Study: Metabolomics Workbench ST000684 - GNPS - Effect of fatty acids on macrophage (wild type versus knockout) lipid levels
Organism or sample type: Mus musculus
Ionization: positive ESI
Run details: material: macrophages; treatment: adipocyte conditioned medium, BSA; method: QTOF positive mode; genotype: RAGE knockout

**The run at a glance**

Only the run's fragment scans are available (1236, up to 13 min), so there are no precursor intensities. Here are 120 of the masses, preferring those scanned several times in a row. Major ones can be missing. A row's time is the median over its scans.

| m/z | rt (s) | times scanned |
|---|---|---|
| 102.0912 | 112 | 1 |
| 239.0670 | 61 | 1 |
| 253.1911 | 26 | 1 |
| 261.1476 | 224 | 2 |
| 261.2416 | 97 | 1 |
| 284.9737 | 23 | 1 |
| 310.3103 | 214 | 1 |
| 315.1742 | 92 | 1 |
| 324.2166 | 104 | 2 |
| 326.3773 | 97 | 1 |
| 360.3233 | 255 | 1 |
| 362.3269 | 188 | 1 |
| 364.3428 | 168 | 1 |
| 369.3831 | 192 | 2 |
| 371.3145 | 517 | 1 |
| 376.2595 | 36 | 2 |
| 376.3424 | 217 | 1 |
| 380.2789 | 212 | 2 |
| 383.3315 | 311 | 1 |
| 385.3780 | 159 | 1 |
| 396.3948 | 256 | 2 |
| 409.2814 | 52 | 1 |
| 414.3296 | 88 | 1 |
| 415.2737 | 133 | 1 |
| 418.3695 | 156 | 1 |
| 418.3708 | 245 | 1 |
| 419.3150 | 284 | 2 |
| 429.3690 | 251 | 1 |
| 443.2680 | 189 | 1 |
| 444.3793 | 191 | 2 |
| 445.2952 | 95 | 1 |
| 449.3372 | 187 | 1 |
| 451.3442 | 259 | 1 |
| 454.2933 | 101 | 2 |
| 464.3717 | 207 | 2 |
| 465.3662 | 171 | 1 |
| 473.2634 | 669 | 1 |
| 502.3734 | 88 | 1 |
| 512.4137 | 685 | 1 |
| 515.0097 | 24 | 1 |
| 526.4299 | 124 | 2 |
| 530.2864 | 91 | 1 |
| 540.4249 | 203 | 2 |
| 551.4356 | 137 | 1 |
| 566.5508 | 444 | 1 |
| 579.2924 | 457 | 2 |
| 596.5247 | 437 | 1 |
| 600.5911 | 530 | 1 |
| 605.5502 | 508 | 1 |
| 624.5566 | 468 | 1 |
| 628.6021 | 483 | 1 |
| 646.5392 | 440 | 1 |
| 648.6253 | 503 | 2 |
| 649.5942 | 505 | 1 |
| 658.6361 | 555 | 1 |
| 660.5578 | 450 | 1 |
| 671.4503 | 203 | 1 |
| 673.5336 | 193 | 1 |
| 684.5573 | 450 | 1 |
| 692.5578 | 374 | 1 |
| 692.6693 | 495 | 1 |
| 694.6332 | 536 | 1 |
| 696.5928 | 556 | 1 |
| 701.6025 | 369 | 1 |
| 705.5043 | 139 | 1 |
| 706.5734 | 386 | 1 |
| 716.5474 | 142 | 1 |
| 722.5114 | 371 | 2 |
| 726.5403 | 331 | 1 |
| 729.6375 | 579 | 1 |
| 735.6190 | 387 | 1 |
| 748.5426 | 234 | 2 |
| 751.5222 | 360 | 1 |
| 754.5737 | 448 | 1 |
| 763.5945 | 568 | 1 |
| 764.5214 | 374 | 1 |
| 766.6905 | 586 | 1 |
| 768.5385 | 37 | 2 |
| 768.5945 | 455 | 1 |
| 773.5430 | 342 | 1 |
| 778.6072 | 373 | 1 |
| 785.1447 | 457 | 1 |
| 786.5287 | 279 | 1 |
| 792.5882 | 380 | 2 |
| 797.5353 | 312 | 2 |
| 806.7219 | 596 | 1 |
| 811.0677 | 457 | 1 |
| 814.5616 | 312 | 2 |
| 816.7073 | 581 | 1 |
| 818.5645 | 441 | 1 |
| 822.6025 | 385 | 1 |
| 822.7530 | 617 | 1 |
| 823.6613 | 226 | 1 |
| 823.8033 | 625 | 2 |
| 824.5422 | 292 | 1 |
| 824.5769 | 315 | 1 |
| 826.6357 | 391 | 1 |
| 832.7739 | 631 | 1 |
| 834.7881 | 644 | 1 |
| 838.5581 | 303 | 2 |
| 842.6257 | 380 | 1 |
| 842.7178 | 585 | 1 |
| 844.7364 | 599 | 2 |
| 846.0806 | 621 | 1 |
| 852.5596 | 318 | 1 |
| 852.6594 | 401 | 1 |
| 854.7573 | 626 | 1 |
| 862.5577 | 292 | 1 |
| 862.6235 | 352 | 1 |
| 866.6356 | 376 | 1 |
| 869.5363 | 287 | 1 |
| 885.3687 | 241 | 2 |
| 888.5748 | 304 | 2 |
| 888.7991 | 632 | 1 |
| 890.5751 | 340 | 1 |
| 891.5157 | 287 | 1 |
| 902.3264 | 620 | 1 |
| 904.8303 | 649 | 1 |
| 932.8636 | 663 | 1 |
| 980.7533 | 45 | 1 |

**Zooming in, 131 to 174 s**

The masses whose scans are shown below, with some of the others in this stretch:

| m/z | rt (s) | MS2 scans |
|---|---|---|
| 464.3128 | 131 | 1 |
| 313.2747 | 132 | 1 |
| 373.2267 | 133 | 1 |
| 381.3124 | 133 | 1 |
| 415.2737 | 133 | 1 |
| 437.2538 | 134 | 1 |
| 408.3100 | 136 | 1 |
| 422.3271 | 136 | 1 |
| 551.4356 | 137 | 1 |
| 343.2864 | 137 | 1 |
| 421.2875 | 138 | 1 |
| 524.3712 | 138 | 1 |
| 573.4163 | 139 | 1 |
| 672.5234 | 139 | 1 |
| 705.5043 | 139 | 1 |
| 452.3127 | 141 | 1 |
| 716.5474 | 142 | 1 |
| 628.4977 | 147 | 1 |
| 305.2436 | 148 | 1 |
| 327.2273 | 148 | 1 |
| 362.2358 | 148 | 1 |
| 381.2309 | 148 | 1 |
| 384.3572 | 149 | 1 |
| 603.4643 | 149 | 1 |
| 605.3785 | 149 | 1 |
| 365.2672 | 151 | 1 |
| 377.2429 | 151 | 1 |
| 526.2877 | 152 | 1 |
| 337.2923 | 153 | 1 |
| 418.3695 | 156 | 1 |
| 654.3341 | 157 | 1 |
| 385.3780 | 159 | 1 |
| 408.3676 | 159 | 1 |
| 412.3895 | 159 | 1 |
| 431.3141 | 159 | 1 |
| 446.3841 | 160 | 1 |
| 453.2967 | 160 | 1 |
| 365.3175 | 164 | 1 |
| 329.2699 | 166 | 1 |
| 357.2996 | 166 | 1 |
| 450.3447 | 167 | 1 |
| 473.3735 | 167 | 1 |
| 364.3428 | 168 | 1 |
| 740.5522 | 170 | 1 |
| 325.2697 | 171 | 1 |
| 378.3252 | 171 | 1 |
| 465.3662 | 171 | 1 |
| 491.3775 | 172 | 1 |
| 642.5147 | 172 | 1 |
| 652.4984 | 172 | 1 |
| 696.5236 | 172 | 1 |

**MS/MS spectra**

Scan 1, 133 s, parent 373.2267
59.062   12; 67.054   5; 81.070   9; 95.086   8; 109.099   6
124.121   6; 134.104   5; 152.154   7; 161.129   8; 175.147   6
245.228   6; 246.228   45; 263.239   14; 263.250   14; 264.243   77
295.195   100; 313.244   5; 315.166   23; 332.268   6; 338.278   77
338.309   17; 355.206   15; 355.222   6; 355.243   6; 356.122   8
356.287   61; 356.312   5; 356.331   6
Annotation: Low-mass fragments fit 95.086 C7H11+, 81.070 C6H9+. No formula scored well. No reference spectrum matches.

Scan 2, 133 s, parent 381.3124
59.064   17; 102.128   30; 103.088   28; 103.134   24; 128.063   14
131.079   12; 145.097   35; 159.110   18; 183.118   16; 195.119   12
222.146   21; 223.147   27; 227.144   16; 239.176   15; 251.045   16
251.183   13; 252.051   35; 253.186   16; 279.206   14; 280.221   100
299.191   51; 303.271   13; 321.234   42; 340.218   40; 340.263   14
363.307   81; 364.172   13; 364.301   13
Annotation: Low-mass fragments fit 102.128 C6H16N+. No formula scored well. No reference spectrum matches.

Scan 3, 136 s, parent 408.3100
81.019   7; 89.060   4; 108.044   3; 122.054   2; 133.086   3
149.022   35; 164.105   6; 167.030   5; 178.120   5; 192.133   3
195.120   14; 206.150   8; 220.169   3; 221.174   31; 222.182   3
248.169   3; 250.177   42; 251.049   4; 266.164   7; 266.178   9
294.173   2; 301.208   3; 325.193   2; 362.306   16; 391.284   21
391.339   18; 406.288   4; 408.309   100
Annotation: The ion is C24H42NO4+. Confidence 0.95. Class: Benzene and substituted derivatives. A better scan would help confirm this.
Peak formulas, by exact mass:
  149.022 C8H5O3+
  220.169 C14H22NO+
  221.174 C11H25O4+
  362.306 C23H40NO2+ (loss of CH2O2)
  391.284 C24H39O4+ (loss of NH3)
  408.309 C24H42NO4+ precursor

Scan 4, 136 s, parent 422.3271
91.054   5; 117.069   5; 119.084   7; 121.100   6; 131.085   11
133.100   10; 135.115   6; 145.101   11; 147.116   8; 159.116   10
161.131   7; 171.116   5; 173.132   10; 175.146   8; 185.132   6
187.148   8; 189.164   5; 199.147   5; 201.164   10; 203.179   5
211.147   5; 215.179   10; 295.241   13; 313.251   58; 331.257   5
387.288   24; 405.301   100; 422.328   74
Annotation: The ion is C25H44NO4+. Confidence 1.00. Class: Glycerolipids.
Peak formulas, by exact mass:
  91.054 C7H7+
  117.069 C9H9+
  131.085 C10H11+
  133.100 C10H13+
  145.101 C11H13+
  147.116 C11H15+
  159.116 C12H15+
  171.116 C13H15+
  173.132 C13H17+
  185.132 C14H17+
  187.148 C14H19+
  189.164 C14H21+
  199.147 C15H19+
  201.164 C15H21+
  203.179 C15H23+
  211.147 C16H19+
  215.179 C16H23+
  295.241 C22H31+
  313.251 C22H33O+
  387.288 C25H39O3+ (loss of H2O + NH3)
  405.301 C25H41O4+ (loss of NH3)
  422.328 C25H44NO4+ precursor

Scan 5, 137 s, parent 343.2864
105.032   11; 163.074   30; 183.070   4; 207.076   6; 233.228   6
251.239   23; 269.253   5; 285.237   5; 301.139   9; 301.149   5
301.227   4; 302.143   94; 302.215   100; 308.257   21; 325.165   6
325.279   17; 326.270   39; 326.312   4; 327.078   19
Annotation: Best ion formula, uncertain: C20H39O4+. A better scan would help confirm this. Some main peaks are unassigned, so the spectrum may be mixed.

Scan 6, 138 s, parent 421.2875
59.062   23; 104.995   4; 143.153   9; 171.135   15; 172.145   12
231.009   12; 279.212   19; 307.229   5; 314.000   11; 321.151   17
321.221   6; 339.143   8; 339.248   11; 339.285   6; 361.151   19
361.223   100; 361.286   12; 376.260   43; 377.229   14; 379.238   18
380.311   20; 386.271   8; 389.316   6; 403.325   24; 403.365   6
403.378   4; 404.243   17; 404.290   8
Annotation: Losses from the precursor: C3H6 to 379.238. Low-mass fragments fit 143.153 C8H19N2+. No formula scored well. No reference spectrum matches.

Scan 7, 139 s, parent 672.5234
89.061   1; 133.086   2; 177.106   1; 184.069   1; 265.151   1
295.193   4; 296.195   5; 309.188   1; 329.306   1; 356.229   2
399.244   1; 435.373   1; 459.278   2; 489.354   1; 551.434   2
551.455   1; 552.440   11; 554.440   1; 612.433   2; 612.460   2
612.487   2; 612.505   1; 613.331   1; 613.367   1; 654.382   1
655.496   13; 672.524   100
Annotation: Best ion formula, uncertain: C34H74NO11+. Confidence 0.88. Class: Organooxygen compounds. A better scan would help confirm this.
Peak formulas, by exact mass:
  133.086 C6H13O3+
  295.193 C20H25NO+•
  329.306 C20H41O3+
  356.229 C15H34NO8+
  459.278 C20H43O11+
  552.440 C33H60O6+•
  554.440 C32H60NO6+
  655.496 C34H71O11+ (loss of NH3)
  672.524 C34H74NO11+ precursor

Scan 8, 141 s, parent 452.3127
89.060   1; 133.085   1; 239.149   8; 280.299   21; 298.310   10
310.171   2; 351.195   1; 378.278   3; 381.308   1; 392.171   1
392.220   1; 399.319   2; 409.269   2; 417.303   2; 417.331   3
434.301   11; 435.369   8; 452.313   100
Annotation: [M+H]+ of LPE O-17:1, C22H46NO6P. Confidence 0.92.
Peak formulas, by exact mass:
  280.299 C19H38N+
  298.310 C19H40NO+
  378.278 C19H41NO4P+ (loss of C3H6O2)
  409.269 C20H42O6P+ (loss of C2H5N)
  434.301 C22H45NO5P+ (loss of H2O)
  452.313 C22H47NO6P+ precursor

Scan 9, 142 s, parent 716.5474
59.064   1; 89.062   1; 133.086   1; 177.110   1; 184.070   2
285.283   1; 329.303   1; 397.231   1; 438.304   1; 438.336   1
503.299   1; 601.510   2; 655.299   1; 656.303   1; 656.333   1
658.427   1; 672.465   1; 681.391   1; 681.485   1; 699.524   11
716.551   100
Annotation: Best ion formula, uncertain: C36H78NO12+. A better scan would help confirm this. Confidence 0.63.
Peak formulas, by exact mass:
  133.086 C6H13O3+
  329.303 C20H41O3+
  699.524 C36H75O12+ (loss of NH3)
  716.551 C36H78NO12+ precursor
Possible structures for C36H74O12 [M+NH4]+ (probability):
  CCCCCCCCCCCCCCOCCOCCOCCOCCOCCOCCOCCOCCOCCOCCOCCO: 0.26
  something else: 0.74

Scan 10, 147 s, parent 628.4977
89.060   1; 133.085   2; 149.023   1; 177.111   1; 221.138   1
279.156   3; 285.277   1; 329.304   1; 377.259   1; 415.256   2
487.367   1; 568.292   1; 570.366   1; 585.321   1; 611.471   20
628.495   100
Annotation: Ion C32H70NO10+, likely [M+NH4]+ of C32H66O10; structure open. Confidence 0.76.
Peak formulas, by exact mass:
  89.060 C4H9O2+
  133.085 C6H13O3+
  149.023 C8H5O3+
  177.111 C8H17O4+
  221.138 C10H21O5+
  285.277 C18H37O2+
  329.304 C20H41O3+
  611.471 C32H67O10+ (loss of NH3)
  628.495 C32H70NO10+ precursor
Possible structures for C32H66O10 [M+NH4]+ (probability):
  CCCCCCCCCCCCCCOCCOCCOCCOCCOCCOCCOCCOCCOCCO: 0.46
  something else: 0.54

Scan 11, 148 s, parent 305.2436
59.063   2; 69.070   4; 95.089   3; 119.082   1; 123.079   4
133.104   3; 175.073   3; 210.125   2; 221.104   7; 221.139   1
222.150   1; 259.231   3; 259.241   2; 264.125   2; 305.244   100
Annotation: The ion is C18H34NaO2+. Another ion of the same compound would help confirm this.

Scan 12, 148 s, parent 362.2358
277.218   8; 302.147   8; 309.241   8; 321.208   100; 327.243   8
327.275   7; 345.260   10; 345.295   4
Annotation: Candidate ion formulas, none certain: C18H36NO4S+ 0.51. The first would be C18H35NO4S as [M+H]+. Under C18H36NO4S+: fragment formulas: 321.208 C16H33O4S+, 277.218 C15H33O2S+. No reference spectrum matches.

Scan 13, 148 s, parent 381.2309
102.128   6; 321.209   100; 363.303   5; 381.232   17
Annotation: Losses from the precursor: C2H4O2 to 321.209. Low-mass fragments fit 102.128 C6H16N+. No formula scored well. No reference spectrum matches.

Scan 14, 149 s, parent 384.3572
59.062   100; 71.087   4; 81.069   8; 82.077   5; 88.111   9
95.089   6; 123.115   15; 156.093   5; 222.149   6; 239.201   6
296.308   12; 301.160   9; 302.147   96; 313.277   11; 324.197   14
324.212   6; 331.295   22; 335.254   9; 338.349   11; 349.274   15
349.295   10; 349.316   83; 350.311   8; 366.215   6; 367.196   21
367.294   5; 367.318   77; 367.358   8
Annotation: Best ion formula, uncertain: C22H46N3O2+. A better scan would help confirm this.

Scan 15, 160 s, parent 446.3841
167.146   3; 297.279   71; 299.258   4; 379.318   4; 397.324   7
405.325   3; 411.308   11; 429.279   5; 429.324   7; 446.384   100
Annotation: Best ion formula, uncertain: C25H52NO5+. Confidence 0.55.
Peak formulas, by exact mass:
  297.279 C19H37O2+
  299.258 C18H35O3+
  379.318 C24H43O3+
  446.384 C25H52NO5+ precursor

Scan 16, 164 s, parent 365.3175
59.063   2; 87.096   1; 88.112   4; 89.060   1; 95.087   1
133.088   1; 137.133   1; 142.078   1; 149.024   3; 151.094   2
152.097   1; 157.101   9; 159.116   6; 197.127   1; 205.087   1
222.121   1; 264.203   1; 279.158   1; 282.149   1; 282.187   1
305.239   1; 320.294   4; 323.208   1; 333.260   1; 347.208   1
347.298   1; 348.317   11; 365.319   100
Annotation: Losses from the precursor: CH3NO to 320.294. Low-mass fragments fit 157.101 C12H13+, 137.133 C10H17+, 89.060 C4H9O2+, 88.112 C5H14N+. No formula scored well. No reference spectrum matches.

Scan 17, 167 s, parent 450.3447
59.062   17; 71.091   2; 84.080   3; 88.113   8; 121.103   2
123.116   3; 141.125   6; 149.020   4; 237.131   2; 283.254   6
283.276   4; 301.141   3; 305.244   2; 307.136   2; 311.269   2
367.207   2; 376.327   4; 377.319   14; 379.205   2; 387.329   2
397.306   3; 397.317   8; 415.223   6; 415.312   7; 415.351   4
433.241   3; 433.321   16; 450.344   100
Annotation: Low-mass fragments fit 84.080 C5H10N+. No formula scored well. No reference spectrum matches.

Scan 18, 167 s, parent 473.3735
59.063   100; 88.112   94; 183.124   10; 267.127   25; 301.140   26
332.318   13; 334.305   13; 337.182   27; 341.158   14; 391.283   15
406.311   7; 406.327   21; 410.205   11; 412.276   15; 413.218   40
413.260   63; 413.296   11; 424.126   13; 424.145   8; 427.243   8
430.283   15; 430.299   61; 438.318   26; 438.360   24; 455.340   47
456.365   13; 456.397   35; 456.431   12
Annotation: Low-mass fragments fit 88.112 C5H14N+. No formula scored well. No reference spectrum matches.

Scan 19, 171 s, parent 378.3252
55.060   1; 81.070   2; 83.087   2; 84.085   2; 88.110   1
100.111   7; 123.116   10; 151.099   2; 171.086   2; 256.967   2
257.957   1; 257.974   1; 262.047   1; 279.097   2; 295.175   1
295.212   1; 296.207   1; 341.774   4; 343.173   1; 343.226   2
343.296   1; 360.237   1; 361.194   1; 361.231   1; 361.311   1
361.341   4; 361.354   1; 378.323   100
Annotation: Low-mass fragments fit 123.116 C9H15+, 100.111 C6H14N+, 81.070 C6H9+. No formula scored well. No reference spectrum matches.

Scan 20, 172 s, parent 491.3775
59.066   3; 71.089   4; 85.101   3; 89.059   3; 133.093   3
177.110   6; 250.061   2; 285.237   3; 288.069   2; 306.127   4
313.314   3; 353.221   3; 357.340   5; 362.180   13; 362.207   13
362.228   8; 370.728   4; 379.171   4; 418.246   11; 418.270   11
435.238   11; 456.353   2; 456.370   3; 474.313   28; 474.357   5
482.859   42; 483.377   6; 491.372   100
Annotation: Low-mass fragments fit 89.059 C4H9O2+, 85.101 C6H13+. No formula scored well. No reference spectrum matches.

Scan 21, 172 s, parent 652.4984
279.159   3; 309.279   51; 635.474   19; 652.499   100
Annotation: Ion C34H70NO10+, likely [M+NH4]+ of C34H66O10; structure open. Confidence 0.98.
Peak formulas, by exact mass:
  279.159 C16H23O4+
  309.279 C20H37O2+
  635.474 C34H67O10+ (loss of NH3)
  652.499 C34H70NO10+ precursor
Possible structures for C34H66O10 [M+NH4]+ (probability):
  CCCCCCCCC=CCCCCCCCC(=O)OCCOCCOCCOCCOCCOCCOCCOCCO: 0.46
  something else: 0.54

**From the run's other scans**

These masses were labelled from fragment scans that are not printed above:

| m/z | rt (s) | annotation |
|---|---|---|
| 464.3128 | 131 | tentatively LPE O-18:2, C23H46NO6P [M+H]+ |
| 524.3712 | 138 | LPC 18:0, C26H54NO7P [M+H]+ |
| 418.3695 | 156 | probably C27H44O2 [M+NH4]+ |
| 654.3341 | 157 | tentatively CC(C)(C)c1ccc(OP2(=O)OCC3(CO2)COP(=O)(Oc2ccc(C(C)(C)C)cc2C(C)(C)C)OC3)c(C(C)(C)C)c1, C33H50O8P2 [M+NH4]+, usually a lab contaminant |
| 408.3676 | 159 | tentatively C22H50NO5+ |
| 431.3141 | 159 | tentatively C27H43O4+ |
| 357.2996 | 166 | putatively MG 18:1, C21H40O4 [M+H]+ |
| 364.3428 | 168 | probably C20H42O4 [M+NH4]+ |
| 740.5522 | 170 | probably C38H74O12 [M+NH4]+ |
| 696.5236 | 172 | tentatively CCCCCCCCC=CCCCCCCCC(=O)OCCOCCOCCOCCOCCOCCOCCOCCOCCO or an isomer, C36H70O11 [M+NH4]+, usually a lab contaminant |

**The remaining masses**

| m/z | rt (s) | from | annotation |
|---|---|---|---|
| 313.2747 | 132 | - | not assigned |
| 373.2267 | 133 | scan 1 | not assigned |
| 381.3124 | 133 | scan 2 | not assigned |
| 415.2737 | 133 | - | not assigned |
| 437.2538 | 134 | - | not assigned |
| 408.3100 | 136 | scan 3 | probably C24H42NO4+ |
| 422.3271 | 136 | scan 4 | C25H44NO4+ |
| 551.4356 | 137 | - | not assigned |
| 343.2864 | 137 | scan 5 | tentatively C20H39O4+ (the spectrum may be mixed) |
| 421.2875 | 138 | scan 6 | not assigned |
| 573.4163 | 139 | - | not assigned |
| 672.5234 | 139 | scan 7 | tentatively C34H74NO11+ |
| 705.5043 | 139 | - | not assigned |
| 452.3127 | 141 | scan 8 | LPE O-17:1, C22H46NO6P [M+H]+ |
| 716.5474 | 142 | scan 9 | tentatively C36H78NO12+ |
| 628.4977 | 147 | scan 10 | probably C32H66O10 [M+NH4]+ |
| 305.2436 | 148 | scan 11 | probably C18H34NaO2+ |
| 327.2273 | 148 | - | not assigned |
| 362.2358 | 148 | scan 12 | not assigned |
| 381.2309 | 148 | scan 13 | not assigned |
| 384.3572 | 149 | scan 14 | tentatively C22H46N3O2+ |
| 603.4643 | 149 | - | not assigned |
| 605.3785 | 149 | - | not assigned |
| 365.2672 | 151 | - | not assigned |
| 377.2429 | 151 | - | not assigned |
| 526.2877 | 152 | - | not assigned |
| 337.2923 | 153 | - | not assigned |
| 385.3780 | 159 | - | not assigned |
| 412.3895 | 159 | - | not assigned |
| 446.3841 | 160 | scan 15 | tentatively C25H52NO5+ |
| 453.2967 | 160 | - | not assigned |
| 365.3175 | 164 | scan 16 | not assigned |
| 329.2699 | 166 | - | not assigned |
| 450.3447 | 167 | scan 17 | not assigned |
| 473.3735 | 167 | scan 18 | not assigned |
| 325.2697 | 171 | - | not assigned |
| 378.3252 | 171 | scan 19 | not assigned |
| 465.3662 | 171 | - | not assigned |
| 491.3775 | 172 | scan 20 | not assigned |
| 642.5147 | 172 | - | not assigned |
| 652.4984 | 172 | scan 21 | probably C34H66O10 [M+NH4]+ |